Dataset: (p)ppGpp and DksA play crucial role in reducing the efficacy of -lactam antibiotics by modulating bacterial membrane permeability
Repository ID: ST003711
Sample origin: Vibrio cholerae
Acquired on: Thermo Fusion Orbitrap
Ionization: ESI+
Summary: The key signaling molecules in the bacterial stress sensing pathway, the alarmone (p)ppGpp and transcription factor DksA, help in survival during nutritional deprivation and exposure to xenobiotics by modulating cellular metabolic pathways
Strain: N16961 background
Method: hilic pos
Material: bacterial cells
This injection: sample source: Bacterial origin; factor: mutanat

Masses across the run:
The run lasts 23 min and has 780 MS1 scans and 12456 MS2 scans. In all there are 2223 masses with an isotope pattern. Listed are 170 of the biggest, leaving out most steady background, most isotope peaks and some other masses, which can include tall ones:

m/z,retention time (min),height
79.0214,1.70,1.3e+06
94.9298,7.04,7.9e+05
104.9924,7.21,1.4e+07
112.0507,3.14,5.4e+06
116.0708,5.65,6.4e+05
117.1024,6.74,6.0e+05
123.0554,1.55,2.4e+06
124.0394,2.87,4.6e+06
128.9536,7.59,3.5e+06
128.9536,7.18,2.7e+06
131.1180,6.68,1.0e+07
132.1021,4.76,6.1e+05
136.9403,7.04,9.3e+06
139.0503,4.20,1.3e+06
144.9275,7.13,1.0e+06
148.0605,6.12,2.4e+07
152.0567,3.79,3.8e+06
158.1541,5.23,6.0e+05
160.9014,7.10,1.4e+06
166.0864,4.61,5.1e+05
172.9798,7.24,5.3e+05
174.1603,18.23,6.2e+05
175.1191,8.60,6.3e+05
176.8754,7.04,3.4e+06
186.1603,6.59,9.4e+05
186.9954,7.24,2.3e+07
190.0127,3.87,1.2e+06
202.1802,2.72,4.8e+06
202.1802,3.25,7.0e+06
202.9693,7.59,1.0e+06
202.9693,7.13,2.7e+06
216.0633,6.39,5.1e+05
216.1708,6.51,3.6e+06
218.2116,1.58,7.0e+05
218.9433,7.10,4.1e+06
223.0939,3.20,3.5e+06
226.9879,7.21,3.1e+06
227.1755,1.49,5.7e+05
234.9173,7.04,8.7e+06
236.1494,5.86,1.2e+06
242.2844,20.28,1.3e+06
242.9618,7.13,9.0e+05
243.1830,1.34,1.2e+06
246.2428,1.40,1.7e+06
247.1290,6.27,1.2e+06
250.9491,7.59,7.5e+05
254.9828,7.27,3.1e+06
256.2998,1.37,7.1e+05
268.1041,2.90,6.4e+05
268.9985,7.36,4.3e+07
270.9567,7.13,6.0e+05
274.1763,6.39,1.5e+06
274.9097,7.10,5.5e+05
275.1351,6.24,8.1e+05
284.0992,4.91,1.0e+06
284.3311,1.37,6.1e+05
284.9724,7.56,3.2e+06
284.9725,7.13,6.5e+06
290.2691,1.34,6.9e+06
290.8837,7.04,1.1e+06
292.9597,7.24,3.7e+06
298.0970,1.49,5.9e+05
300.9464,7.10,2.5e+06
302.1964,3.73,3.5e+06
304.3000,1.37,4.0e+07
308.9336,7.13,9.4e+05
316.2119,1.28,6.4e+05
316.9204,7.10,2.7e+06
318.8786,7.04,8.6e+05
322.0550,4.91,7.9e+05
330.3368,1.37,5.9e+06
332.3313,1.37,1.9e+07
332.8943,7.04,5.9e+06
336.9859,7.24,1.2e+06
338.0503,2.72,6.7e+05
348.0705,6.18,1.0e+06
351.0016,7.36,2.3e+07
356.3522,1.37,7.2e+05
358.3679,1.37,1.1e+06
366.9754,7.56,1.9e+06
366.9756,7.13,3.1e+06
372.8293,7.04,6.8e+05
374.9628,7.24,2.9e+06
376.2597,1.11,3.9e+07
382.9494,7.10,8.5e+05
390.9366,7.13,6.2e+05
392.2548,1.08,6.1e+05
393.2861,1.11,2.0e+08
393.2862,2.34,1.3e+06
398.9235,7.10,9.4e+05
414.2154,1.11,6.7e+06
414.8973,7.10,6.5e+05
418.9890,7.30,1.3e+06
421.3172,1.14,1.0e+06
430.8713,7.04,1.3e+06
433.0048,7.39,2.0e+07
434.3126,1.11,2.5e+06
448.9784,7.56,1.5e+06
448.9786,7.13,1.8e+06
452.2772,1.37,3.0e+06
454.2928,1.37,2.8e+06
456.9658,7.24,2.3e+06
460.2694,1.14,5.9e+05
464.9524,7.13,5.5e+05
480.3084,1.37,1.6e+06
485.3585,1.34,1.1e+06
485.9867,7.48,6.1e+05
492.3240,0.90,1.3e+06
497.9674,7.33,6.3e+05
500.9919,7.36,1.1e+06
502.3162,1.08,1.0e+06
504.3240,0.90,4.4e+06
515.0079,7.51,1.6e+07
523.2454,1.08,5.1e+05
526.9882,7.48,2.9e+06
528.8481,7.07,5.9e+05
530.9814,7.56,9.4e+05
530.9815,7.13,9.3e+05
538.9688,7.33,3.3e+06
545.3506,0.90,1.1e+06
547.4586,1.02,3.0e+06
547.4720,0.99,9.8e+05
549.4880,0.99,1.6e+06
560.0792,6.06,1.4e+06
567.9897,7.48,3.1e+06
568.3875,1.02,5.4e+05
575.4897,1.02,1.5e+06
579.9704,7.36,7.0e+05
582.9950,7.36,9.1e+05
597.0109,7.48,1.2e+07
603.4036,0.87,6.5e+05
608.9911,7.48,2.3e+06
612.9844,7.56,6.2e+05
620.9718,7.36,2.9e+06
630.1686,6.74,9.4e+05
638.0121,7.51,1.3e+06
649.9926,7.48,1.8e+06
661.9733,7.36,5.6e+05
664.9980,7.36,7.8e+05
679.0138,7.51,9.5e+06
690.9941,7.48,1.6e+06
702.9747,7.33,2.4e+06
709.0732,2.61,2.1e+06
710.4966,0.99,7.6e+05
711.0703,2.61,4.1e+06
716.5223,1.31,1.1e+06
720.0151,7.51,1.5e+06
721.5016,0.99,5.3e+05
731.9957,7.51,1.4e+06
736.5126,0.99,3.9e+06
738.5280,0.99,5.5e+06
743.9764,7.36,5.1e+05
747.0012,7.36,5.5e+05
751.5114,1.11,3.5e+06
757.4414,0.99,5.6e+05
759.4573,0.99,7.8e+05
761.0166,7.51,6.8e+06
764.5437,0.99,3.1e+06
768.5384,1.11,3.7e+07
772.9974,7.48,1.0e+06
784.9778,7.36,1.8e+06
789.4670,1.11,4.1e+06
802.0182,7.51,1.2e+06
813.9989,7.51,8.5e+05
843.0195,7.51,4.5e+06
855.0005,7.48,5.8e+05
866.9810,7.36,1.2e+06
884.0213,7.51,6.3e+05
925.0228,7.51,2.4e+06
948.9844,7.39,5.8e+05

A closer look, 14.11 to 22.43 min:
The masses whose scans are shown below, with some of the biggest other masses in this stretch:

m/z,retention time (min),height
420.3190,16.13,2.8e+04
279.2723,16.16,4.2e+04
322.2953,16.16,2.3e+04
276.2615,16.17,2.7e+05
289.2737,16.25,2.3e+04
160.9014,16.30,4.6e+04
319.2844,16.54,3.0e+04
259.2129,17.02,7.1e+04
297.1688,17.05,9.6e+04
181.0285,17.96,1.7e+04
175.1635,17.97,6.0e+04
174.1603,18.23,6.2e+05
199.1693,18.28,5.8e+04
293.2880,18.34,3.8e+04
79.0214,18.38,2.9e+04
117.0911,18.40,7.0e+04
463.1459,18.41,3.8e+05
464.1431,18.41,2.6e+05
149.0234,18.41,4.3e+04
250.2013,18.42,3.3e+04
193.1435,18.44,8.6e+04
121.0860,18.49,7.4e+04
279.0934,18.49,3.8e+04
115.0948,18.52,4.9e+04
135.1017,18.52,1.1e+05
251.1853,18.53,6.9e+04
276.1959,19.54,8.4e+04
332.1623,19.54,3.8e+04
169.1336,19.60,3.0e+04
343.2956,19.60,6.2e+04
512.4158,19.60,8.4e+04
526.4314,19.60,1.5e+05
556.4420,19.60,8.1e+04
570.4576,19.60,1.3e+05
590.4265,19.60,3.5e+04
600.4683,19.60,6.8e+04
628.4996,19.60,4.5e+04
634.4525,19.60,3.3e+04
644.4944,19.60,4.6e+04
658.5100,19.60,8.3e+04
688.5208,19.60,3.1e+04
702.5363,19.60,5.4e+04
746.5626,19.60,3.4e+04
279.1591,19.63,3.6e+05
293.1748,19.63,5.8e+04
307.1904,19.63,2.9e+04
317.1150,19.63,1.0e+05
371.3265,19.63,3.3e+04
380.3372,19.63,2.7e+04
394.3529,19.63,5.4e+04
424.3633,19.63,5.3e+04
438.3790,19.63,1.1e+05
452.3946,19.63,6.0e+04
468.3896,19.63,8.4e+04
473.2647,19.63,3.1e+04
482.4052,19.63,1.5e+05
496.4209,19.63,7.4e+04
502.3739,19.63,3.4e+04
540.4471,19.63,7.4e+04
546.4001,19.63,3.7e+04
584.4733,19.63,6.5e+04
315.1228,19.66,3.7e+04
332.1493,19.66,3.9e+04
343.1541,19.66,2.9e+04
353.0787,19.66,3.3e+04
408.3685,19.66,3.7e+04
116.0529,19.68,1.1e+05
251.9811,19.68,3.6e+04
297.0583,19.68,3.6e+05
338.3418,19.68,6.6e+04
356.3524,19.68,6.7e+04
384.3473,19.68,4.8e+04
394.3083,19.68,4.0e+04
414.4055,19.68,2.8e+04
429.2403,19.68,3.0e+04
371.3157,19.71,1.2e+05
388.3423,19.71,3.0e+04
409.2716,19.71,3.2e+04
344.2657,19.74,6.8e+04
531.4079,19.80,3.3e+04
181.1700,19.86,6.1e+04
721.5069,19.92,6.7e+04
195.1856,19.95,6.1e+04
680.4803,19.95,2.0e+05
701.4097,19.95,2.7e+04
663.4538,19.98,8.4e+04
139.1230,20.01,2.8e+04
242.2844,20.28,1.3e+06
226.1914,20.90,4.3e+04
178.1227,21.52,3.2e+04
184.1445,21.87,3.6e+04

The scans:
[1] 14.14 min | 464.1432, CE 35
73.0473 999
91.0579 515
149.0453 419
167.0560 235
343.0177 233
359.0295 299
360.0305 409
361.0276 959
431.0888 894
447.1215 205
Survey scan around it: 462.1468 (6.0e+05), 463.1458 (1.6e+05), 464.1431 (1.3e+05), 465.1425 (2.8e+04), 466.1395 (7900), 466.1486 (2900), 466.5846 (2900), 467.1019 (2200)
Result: No confident formula. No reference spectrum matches.

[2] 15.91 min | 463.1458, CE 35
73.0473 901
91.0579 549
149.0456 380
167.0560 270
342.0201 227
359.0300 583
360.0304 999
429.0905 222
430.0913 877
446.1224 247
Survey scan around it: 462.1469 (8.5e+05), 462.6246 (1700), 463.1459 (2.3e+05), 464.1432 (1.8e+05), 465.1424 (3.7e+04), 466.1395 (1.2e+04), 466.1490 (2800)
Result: Reads as siloxane background ion.

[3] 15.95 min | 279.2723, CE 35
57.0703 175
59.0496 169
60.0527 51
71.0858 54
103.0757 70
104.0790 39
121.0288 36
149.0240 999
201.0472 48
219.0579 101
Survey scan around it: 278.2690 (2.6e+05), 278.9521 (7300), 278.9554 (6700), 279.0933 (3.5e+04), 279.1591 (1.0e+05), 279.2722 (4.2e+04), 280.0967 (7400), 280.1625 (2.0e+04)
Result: Ion formula C15H36NO3+; adduct and structure open. What was isolated is the M+1 isotope of that ion. The spectrum may be mixed.

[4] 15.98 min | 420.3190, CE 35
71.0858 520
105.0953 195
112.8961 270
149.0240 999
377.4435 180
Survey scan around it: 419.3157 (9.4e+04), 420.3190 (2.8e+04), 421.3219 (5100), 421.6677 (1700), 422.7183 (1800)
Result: Tentatively Diisononyl phthalate, CC(C)CCCCCCOC(=O)c1ccccc1C(=O)OCCCCCCC(C)C or a related isomer (C26H42O4, [M+H]+). Likely class: Benzene and substituted derivatives. What was isolated is the M+1 isotope of that ion.

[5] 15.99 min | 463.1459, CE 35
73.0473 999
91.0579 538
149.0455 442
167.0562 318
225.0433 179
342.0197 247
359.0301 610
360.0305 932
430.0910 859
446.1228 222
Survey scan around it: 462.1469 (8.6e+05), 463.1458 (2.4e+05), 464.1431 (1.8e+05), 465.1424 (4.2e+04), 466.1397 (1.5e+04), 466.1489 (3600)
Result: Reads as siloxane background ion.

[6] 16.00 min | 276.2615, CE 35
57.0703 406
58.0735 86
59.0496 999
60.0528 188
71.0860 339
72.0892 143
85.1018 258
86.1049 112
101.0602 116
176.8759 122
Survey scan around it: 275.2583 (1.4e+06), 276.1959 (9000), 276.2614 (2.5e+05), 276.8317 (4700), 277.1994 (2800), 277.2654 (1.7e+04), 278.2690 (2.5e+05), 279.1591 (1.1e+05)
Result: C16H35O3+; most likely C16H34O3 as [M+H]+. No structure assigned. What was isolated is the M+1 isotope of that ion.

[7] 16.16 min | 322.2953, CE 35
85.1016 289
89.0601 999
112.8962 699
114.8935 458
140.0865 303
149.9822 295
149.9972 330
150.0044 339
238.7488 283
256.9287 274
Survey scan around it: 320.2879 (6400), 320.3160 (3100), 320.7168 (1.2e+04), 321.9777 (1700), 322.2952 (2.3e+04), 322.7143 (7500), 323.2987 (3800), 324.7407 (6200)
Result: No confident formula. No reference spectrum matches.

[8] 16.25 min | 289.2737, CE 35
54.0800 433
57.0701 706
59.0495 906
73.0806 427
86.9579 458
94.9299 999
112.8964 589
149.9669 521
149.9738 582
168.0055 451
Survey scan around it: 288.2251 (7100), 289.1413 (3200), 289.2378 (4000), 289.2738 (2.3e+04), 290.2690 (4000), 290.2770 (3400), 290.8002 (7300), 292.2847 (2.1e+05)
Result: Tentative composition C17H37O3+. A better scan would help confirm this. Some main peaks are unassigned, so the spectrum may be mixed.

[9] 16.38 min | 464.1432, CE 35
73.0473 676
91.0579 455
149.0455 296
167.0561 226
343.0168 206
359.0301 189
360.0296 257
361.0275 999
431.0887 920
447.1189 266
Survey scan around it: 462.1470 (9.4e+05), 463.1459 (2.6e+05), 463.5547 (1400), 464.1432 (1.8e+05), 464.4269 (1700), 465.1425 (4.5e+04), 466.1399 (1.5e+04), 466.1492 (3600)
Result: Neutral losses: NH3 to 447.1189. No confident formula. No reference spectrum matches.

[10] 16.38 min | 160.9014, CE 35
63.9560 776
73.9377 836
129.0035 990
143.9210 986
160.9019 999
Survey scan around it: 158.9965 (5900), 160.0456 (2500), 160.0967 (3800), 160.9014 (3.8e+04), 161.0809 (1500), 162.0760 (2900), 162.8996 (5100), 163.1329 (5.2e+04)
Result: Reads as inorganic or metal-containing ion.

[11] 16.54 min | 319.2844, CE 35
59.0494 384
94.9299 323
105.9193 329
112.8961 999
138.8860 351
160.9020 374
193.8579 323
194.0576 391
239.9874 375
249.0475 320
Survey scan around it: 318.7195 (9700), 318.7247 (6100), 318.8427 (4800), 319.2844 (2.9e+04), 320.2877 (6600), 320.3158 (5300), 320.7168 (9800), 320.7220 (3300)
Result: Tentative composition C18H39O4+. This ion alone may not settle the call. Some main peaks are unassigned, so the spectrum may be mixed.

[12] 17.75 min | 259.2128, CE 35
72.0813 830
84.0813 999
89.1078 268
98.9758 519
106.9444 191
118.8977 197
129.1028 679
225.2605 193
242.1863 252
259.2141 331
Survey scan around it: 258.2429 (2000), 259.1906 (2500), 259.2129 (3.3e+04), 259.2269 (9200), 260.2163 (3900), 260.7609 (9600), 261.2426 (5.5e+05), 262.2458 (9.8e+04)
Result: Neutral losses: NH3 to 242.1863. Formula candidates: C12H27N4O2+ 0.83. Top candidate: [M+H]+ of C12H26N4O2. Assuming C12H27N4O2+: assigned product ions: 129.1028 C6H13N2O+, 89.1078 C4H13N2+, 84.0813 C5H10N+, 72.0813 C4H10N+. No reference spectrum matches.

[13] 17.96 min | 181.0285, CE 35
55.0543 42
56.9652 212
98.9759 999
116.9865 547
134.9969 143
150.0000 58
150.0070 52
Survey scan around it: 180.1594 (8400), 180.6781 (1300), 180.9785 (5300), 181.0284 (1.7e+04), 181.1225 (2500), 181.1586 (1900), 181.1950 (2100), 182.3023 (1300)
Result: Reads as inorganic or metal-containing ion.

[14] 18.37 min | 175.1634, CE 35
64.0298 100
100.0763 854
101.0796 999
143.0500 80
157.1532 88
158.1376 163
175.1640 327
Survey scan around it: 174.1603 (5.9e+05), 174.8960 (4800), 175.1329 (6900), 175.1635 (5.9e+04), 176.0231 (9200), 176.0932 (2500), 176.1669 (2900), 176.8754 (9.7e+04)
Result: Ion formula C8H20N3O+; adduct and structure open. What was isolated is the M+1 isotope of that ion.

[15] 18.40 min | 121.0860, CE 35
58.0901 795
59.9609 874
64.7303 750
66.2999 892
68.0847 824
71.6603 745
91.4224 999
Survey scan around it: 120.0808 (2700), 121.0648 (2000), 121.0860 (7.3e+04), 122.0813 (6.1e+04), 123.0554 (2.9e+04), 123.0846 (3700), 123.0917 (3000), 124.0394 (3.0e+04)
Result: C5H13O3+; most likely C5H12O3 as [M+H]+. No structure assigned. Some main peaks are unassigned, so the spectrum may be mixed.

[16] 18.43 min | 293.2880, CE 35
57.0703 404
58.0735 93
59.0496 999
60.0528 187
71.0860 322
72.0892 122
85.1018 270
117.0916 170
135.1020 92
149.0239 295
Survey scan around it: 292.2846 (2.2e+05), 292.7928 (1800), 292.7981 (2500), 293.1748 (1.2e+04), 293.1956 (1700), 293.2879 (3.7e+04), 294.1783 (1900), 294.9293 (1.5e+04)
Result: C16H38NO3+; most likely C16H34O3 as [M+NH4]+. No structure assigned. What was isolated is the M+1 isotope of that ion.

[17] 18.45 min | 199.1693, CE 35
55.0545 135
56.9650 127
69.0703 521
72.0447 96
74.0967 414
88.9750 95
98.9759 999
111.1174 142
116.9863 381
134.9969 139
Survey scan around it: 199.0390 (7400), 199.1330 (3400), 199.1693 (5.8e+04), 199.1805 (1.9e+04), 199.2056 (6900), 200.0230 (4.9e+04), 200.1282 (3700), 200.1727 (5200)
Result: Tentative composition C12H23O2+. Some main peaks are unassigned, so the spectrum may be mixed.

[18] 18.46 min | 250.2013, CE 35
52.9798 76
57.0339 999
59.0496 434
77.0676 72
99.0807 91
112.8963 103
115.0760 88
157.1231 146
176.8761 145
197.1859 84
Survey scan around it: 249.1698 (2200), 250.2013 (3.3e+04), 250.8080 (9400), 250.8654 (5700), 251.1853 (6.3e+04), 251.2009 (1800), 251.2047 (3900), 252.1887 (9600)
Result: Tentative composition C12H28NO4+.
Peaks: 57.0339 = C3H5O+ | 59.0496 = C3H7O+ loss of C9H21NO3 | 99.0807 = C6H11O+ | 115.0760 = C6H11O2+ | 157.1231 = C9H17O2+
Candidates for C12H24O4 [M+NH4]+, with the chance of each: C=CCOCC(C)OCC(C)OCC(C)O 0.31 | 2-[2-(2-prop-2-enoxypropoxy)propoxy]propan-1-ol, C=CCOC(C)COC(C)COC(C)CO 0.05 | not listed 0.64

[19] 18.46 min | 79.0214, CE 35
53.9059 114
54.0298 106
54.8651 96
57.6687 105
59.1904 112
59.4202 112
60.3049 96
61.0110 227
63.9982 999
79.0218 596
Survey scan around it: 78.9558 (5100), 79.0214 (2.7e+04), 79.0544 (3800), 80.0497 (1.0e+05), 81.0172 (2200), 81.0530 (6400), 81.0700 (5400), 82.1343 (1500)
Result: C2H7OS+; most likely C2H6OS as [M+H]+. No structure assigned.
Peaks: 61.0110 = C2H5S+ loss of H2O | 79.0218 = C2H7OS+ precursor
Candidates for C2H6OS [M+H]+, with the chance of each: Dimethyl sulfoxide, C[S+](C)[O-] 0.20 | 2-Mercaptoethanol, OCCS 0.07 | not listed 0.73

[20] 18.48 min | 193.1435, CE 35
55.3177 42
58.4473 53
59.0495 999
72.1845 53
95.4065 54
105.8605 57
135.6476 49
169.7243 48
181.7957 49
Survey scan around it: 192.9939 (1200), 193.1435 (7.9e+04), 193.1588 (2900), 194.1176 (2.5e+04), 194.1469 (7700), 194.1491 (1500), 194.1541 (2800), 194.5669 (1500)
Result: Ion formula C9H21O4+; adduct and structure open.
Peaks: 59.0495 = C3H7O+ loss of C6H14O3

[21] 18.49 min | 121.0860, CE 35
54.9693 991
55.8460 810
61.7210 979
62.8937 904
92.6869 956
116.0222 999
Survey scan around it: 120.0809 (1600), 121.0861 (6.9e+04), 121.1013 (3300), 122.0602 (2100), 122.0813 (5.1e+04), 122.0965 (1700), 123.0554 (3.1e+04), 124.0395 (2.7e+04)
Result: Tentative composition C5H13O3+. Some main peaks are unassigned, so the spectrum may be mixed.

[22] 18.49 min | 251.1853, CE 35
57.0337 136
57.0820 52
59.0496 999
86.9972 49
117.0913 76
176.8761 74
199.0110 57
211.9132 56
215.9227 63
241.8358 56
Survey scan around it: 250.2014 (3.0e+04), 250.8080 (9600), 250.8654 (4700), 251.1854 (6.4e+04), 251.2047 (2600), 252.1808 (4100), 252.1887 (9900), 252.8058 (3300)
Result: C12H27O5+; most likely C12H26O5 as [M+H]+. No structure assigned. A better scan would help confirm this.
Peaks: 57.0337 = C3H5O+ | 59.0496 = C3H7O+ loss of C9H20O4 | 117.0913 = C6H13O2+ loss of C6H14O3
Candidates for C12H26O5 [M+H]+, with the chance of each: Tetrapropylene glycol, CC(O)COC(C)COC(C)COC(C)CO 0.48 | CC(O)COCC(C)OC(C)COCC(C)O 0.06 | 1-[2-[2-(2-hydroxypropoxy)propoxy]propoxy]propan-2-ol, CC(O)COCC(C)OCC(C)OCC(C)O 0.05 | 3-[3-[3-(3-hydroxypropoxy)propoxy]propoxy]propan-1-ol, OCCCOCCCOCCCOCCCO 0.03 | not listed 0.38

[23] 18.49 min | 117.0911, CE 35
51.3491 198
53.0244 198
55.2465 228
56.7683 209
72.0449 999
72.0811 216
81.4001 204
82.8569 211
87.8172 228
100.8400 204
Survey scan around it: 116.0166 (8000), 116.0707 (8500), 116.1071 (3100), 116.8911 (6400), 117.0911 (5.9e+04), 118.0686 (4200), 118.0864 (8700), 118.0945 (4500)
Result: C6H13O2+; most likely C6H12O2 as [M+H]+. No structure assigned. Some main peaks are unassigned, so the spectrum may be mixed.

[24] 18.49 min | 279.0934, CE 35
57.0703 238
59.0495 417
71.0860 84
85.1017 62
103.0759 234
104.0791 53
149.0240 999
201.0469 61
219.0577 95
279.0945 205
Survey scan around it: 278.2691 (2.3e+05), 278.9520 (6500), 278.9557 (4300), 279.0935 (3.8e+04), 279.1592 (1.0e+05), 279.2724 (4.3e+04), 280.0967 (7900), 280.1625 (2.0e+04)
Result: Tentative composition C18H16OP+. Some main peaks are unassigned, so the spectrum may be mixed. The spectrum may be mixed.

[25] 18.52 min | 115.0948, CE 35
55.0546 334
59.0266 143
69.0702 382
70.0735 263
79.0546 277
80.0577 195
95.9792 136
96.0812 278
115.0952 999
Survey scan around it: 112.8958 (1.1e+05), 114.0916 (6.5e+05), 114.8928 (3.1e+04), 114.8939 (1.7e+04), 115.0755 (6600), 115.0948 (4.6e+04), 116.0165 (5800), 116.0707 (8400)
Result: Tentatively Caprolactam, OC1=NCCCCC1 (C6H11NO, [M+H]+). What was isolated is the M+1 isotope of that ion. The spectrum may be mixed.

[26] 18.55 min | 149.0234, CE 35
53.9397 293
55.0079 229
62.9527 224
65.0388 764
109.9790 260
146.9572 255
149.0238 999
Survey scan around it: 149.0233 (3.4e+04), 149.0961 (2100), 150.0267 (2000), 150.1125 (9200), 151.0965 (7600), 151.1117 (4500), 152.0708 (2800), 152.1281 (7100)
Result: Tentative composition C8H5O3+.

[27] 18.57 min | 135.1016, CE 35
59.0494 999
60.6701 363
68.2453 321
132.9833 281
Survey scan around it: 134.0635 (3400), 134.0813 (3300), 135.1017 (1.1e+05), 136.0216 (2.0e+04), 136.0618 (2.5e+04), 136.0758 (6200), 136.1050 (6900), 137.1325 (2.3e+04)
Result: C6H15O3+; most likely C6H14O3 as [M+H]+. No structure assigned. A better scan would help confirm this.
Peaks: 59.0494 = C3H7O+ loss of C3H8O2
Candidates for C6H14O3 [M+H]+, with the chance of each: 1,2,6-Hexanetriol, OCCCCC(O)CO 0.31 | Diglyme, COCCOCCOC 0.07 | poly(propylene glycol) macromolecule, CC(O)COC(C)CO 0.06 | not listed 0.56

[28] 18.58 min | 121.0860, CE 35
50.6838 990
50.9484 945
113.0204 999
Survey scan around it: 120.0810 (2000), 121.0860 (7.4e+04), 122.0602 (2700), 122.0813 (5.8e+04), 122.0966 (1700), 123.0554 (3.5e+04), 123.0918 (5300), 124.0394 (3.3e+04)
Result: Tentative composition C5H13O3+. A better scan would help confirm this. Some main peaks are unassigned, so the spectrum may be mixed.

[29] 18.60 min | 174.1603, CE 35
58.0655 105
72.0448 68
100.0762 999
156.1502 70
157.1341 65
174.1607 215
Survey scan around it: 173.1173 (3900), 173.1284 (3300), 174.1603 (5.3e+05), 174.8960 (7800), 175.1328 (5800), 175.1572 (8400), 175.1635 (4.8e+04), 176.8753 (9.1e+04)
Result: Tentatively N-[3-(3-aminopropylamino)propyl]acetamide, CC(=O)NCCCNCCCN (C8H19N3O, [M+H]+).
Peaks: 58.0655 = C3H8N+ loss of C5H12N2O | 72.0448 = C3H6NO+ loss of C5H14N2 | 100.0762 = C5H10NO+ loss of C3H10N2 | 156.1502 = C8H18N3+ loss of H2O | 157.1341 = C8H17N2O+ loss of NH3 | 174.1607 = C8H20N3O+ precursor
Candidates for C8H19N3O [M+H]+, with the chance of each: N-[3-(3-aminopropylamino)propyl]acetamide, CC(=O)NCCCNCCCN 0.52 | not listed 0.48

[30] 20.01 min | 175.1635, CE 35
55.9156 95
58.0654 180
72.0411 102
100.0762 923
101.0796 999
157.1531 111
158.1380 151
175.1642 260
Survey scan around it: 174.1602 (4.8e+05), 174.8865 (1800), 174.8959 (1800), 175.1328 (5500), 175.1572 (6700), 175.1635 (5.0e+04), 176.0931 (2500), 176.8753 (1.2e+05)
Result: Ion formula C8H20N3O+; adduct and structure open. What was isolated is the M+1 isotope of that ion.

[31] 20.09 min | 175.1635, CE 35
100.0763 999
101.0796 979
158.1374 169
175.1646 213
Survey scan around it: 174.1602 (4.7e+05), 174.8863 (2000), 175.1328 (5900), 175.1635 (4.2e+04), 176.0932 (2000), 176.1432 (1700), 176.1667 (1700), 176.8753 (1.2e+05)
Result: Ion formula C8H20N3O+; adduct and structure open. What was isolated is the M+1 isotope of that ion.

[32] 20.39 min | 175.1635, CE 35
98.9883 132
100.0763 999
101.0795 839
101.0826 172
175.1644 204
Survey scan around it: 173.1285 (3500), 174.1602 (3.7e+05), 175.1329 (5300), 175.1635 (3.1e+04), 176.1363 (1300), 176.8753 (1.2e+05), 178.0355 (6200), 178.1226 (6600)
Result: Ion formula C8H20N3O+; adduct and structure open. What was isolated is the M+1 isotope of that ion.

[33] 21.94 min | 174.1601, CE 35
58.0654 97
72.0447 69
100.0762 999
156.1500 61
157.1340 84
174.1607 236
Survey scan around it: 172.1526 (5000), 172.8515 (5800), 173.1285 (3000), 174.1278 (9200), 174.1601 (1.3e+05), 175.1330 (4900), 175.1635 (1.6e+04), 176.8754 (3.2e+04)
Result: Tentatively N-[3-(3-aminopropylamino)propyl]acetamide, CC(=O)NCCCNCCCN (C8H19N3O, [M+H]+).
Peaks: 58.0654 = C3H8N+ loss of C5H12N2O | 72.0447 = C3H6NO+ loss of C5H14N2 | 100.0762 = C5H10NO+ loss of C3H10N2 | 156.1500 = C8H18N3+ loss of H2O | 157.1340 = C8H17N2O+ loss of NH3 | 174.1607 = C8H20N3O+ precursor
Candidates for C8H19N3O [M+H]+, with the chance of each: N-[3-(3-aminopropylamino)propyl]acetamide, CC(=O)NCCCNCCCN 0.52 | not listed 0.48

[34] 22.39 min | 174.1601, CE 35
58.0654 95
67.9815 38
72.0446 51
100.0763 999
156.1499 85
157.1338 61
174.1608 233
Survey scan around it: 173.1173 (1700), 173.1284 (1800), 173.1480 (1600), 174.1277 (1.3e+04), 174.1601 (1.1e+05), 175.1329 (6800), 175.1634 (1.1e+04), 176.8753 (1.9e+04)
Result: Tentatively N-[3-(3-aminopropylamino)propyl]acetamide, CC(=O)NCCCNCCCN (C8H19N3O, [M+H]+). Likely class: Carboxylic acids and derivatives.
Peaks: 58.0654 = C3H8N+ loss of C5H12N2O | 72.0446 = C3H6NO+ loss of C5H14N2 | 100.0763 = C5H10NO+ loss of C3H10N2 | 156.1499 = C8H18N3+ loss of H2O | 157.1338 = C8H17N2O+ loss of NH3 | 174.1608 = C8H20N3O+ precursor
Candidates for C8H19N3O [M+H]+, with the chance of each: N-[3-(3-aminopropylamino)propyl]acetamide, CC(=O)NCCCNCCCN 0.52 | not listed 0.48

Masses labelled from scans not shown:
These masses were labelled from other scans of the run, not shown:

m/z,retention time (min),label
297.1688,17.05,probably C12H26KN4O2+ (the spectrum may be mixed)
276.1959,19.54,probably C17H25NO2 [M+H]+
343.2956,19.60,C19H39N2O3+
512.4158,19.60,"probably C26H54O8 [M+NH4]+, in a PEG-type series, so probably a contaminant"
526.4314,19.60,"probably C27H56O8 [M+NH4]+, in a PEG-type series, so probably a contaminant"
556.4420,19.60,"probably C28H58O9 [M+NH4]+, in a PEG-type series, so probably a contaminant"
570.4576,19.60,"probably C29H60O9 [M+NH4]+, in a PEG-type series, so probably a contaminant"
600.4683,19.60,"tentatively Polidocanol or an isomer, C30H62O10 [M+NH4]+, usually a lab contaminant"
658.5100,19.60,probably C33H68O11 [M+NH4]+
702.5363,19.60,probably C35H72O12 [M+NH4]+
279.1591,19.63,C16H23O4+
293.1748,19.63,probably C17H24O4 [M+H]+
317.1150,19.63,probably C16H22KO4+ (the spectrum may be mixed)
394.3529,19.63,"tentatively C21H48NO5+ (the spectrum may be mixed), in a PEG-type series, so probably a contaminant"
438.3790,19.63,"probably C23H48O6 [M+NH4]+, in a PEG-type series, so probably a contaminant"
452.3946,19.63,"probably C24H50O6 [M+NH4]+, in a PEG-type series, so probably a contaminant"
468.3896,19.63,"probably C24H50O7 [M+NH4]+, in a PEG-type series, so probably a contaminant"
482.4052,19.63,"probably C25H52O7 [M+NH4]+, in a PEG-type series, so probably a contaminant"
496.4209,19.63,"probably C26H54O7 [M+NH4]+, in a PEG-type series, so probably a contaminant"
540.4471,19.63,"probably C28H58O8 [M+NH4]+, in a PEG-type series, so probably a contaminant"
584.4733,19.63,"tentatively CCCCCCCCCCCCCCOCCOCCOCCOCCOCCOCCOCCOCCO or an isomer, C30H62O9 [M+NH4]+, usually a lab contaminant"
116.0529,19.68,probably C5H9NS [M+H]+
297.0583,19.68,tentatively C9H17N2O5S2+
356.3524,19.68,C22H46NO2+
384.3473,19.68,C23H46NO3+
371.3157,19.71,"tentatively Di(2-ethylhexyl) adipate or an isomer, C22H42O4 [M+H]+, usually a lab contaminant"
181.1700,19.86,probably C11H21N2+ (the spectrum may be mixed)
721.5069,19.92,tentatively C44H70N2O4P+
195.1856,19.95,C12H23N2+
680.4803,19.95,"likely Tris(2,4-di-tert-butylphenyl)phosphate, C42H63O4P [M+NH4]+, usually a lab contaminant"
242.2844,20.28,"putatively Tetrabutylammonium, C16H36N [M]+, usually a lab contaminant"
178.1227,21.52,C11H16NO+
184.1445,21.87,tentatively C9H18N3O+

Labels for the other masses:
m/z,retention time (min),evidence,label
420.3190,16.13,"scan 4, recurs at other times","perhaps an isotope peak of C26H43O4+ (perhaps background, or a peak's tail)"
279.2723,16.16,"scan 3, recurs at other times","perhaps an isotope peak of C15H36NO3+ (perhaps background, or a peak's tail)"
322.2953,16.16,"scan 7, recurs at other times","unlabelled (perhaps background, or a peak's tail)"
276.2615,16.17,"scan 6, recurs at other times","perhaps an isotope peak of C16H35O3+ (perhaps background, or a peak's tail)"
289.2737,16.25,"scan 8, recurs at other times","tentatively C17H37O3+ (the spectrum may be mixed) (perhaps background, or a peak's tail)"
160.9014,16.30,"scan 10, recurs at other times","probably an inorganic or metal-containing ion (perhaps background, or a peak's tail)"
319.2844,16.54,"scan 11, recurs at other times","tentatively C18H39O4+ (the spectrum may be mixed) (perhaps background, or a peak's tail)"
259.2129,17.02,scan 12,unlabelled
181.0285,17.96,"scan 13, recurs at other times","probably an inorganic or metal-containing ion (perhaps background, or a peak's tail)"
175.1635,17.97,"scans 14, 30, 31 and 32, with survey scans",probably an isotope peak of 174.1603
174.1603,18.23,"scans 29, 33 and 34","tentatively N-[3-(3-aminopropylamino)propyl]acetamide, C8H19N3O [M+H]+"
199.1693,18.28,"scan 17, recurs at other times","tentatively C12H23O2+ (the spectrum may be mixed) (perhaps background, or a peak's tail)"
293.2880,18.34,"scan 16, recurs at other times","perhaps an isotope peak of C16H38NO3+ (perhaps background, or a peak's tail)"
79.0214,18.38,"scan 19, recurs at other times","probably C2H6OS [M+H]+ (perhaps background, or a peak's tail)"
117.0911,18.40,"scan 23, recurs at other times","probably C6H12O2 [M+H]+ (the spectrum may be mixed) (perhaps background, or a peak's tail)"
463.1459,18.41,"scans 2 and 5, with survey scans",probably an isotope peak of 462.1469
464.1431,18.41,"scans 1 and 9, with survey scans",probably an isotope peak of 462.1469
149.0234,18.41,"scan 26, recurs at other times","tentatively C8H5O3+ (perhaps background, or a peak's tail)"
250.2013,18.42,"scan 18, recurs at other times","tentatively C12H28NO4+ (perhaps background, or a peak's tail)"
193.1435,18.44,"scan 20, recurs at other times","C9H21O4+ (perhaps background, or a peak's tail)"
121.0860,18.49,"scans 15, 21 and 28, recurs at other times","probably C5H12O3 [M+H]+ (the spectrum may be mixed) (perhaps background, or a peak's tail)"
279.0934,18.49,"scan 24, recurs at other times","tentatively C18H16OP+ (the spectrum may be mixed) (perhaps background, or a peak's tail)"
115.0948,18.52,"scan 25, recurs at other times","perhaps an isotope peak of C6H12NO+ (perhaps background, or a peak's tail)"
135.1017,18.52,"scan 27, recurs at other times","probably C6H14O3 [M+H]+ (perhaps background, or a peak's tail)"
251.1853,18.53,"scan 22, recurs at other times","probably C12H26O5 [M+H]+ (perhaps background, or a peak's tail)"
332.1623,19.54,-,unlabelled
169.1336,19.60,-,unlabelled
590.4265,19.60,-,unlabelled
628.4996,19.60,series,"probably a PEG-type polymer or detergent, in a series with steps of C2H4O"
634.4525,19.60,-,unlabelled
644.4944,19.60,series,"probably a PEG-type polymer or detergent, in a series with steps of C2H4O"
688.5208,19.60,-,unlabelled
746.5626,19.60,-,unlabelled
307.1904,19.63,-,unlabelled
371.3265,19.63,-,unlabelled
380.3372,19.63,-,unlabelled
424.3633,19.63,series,"probably a PEG-type polymer or detergent, in a series with steps of C2H4O"
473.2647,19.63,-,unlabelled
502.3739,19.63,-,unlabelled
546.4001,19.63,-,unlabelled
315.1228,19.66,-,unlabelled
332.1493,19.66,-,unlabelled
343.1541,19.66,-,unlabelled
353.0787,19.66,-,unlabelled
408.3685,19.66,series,"probably a PEG-type polymer or detergent, in a series with steps of C2H4O"
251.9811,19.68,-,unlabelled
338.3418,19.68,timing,probably [M+H-H2O]+ of the molecule that gives 356.3524 (C22H45NO2)
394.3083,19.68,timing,probably [M+K]+ of the molecule that gives 356.3524 (C22H45NO2)
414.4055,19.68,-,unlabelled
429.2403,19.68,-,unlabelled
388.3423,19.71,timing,"probably [M+NH4]+ of the molecule that gives 371.3157 (tentatively Di(2-ethylhexyl) adipate or an isomer), usually a lab contaminant"
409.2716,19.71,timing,"probably [M+K]+ of the molecule that gives 371.3157 (tentatively Di(2-ethylhexyl) adipate or an isomer), usually a lab contaminant"
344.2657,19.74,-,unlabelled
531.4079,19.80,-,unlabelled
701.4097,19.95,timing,"probably [M+K]+ of the molecule that gives 680.4803 (likely Tris(2,4-di-tert-butylphenyl)phosphate), usually a lab contaminant"
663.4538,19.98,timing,"probably [M+H]+ of the molecule that gives 680.4803 (likely Tris(2,4-di-tert-butylphenyl)phosphate), usually a lab contaminant"
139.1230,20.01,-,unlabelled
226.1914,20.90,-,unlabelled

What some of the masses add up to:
- At 19.68 min, 3 masses probably come from one molecule, C22H45NO2: 356.3524 [M+H]+, 394.3083 [M+K]+ and 338.3418 [M+H-H2O]+.
- At 19.71 min, 3 masses probably come from one molecule, tentatively Di(2-ethylhexyl) adipate or an isomer (C22H42O4), usually a lab contaminant: 371.3157 [M+H]+, 388.3423 [M+NH4]+ and 409.2716 [M+K]+.
- At 19.95 min, 3 masses probably come from one molecule, likely Tris(2,4-di-tert-butylphenyl)phosphate (C42H63O4P), usually a lab contaminant: 680.4803 [M+NH4]+, 663.4538 [M+H]+ and 701.4097 [M+K]+.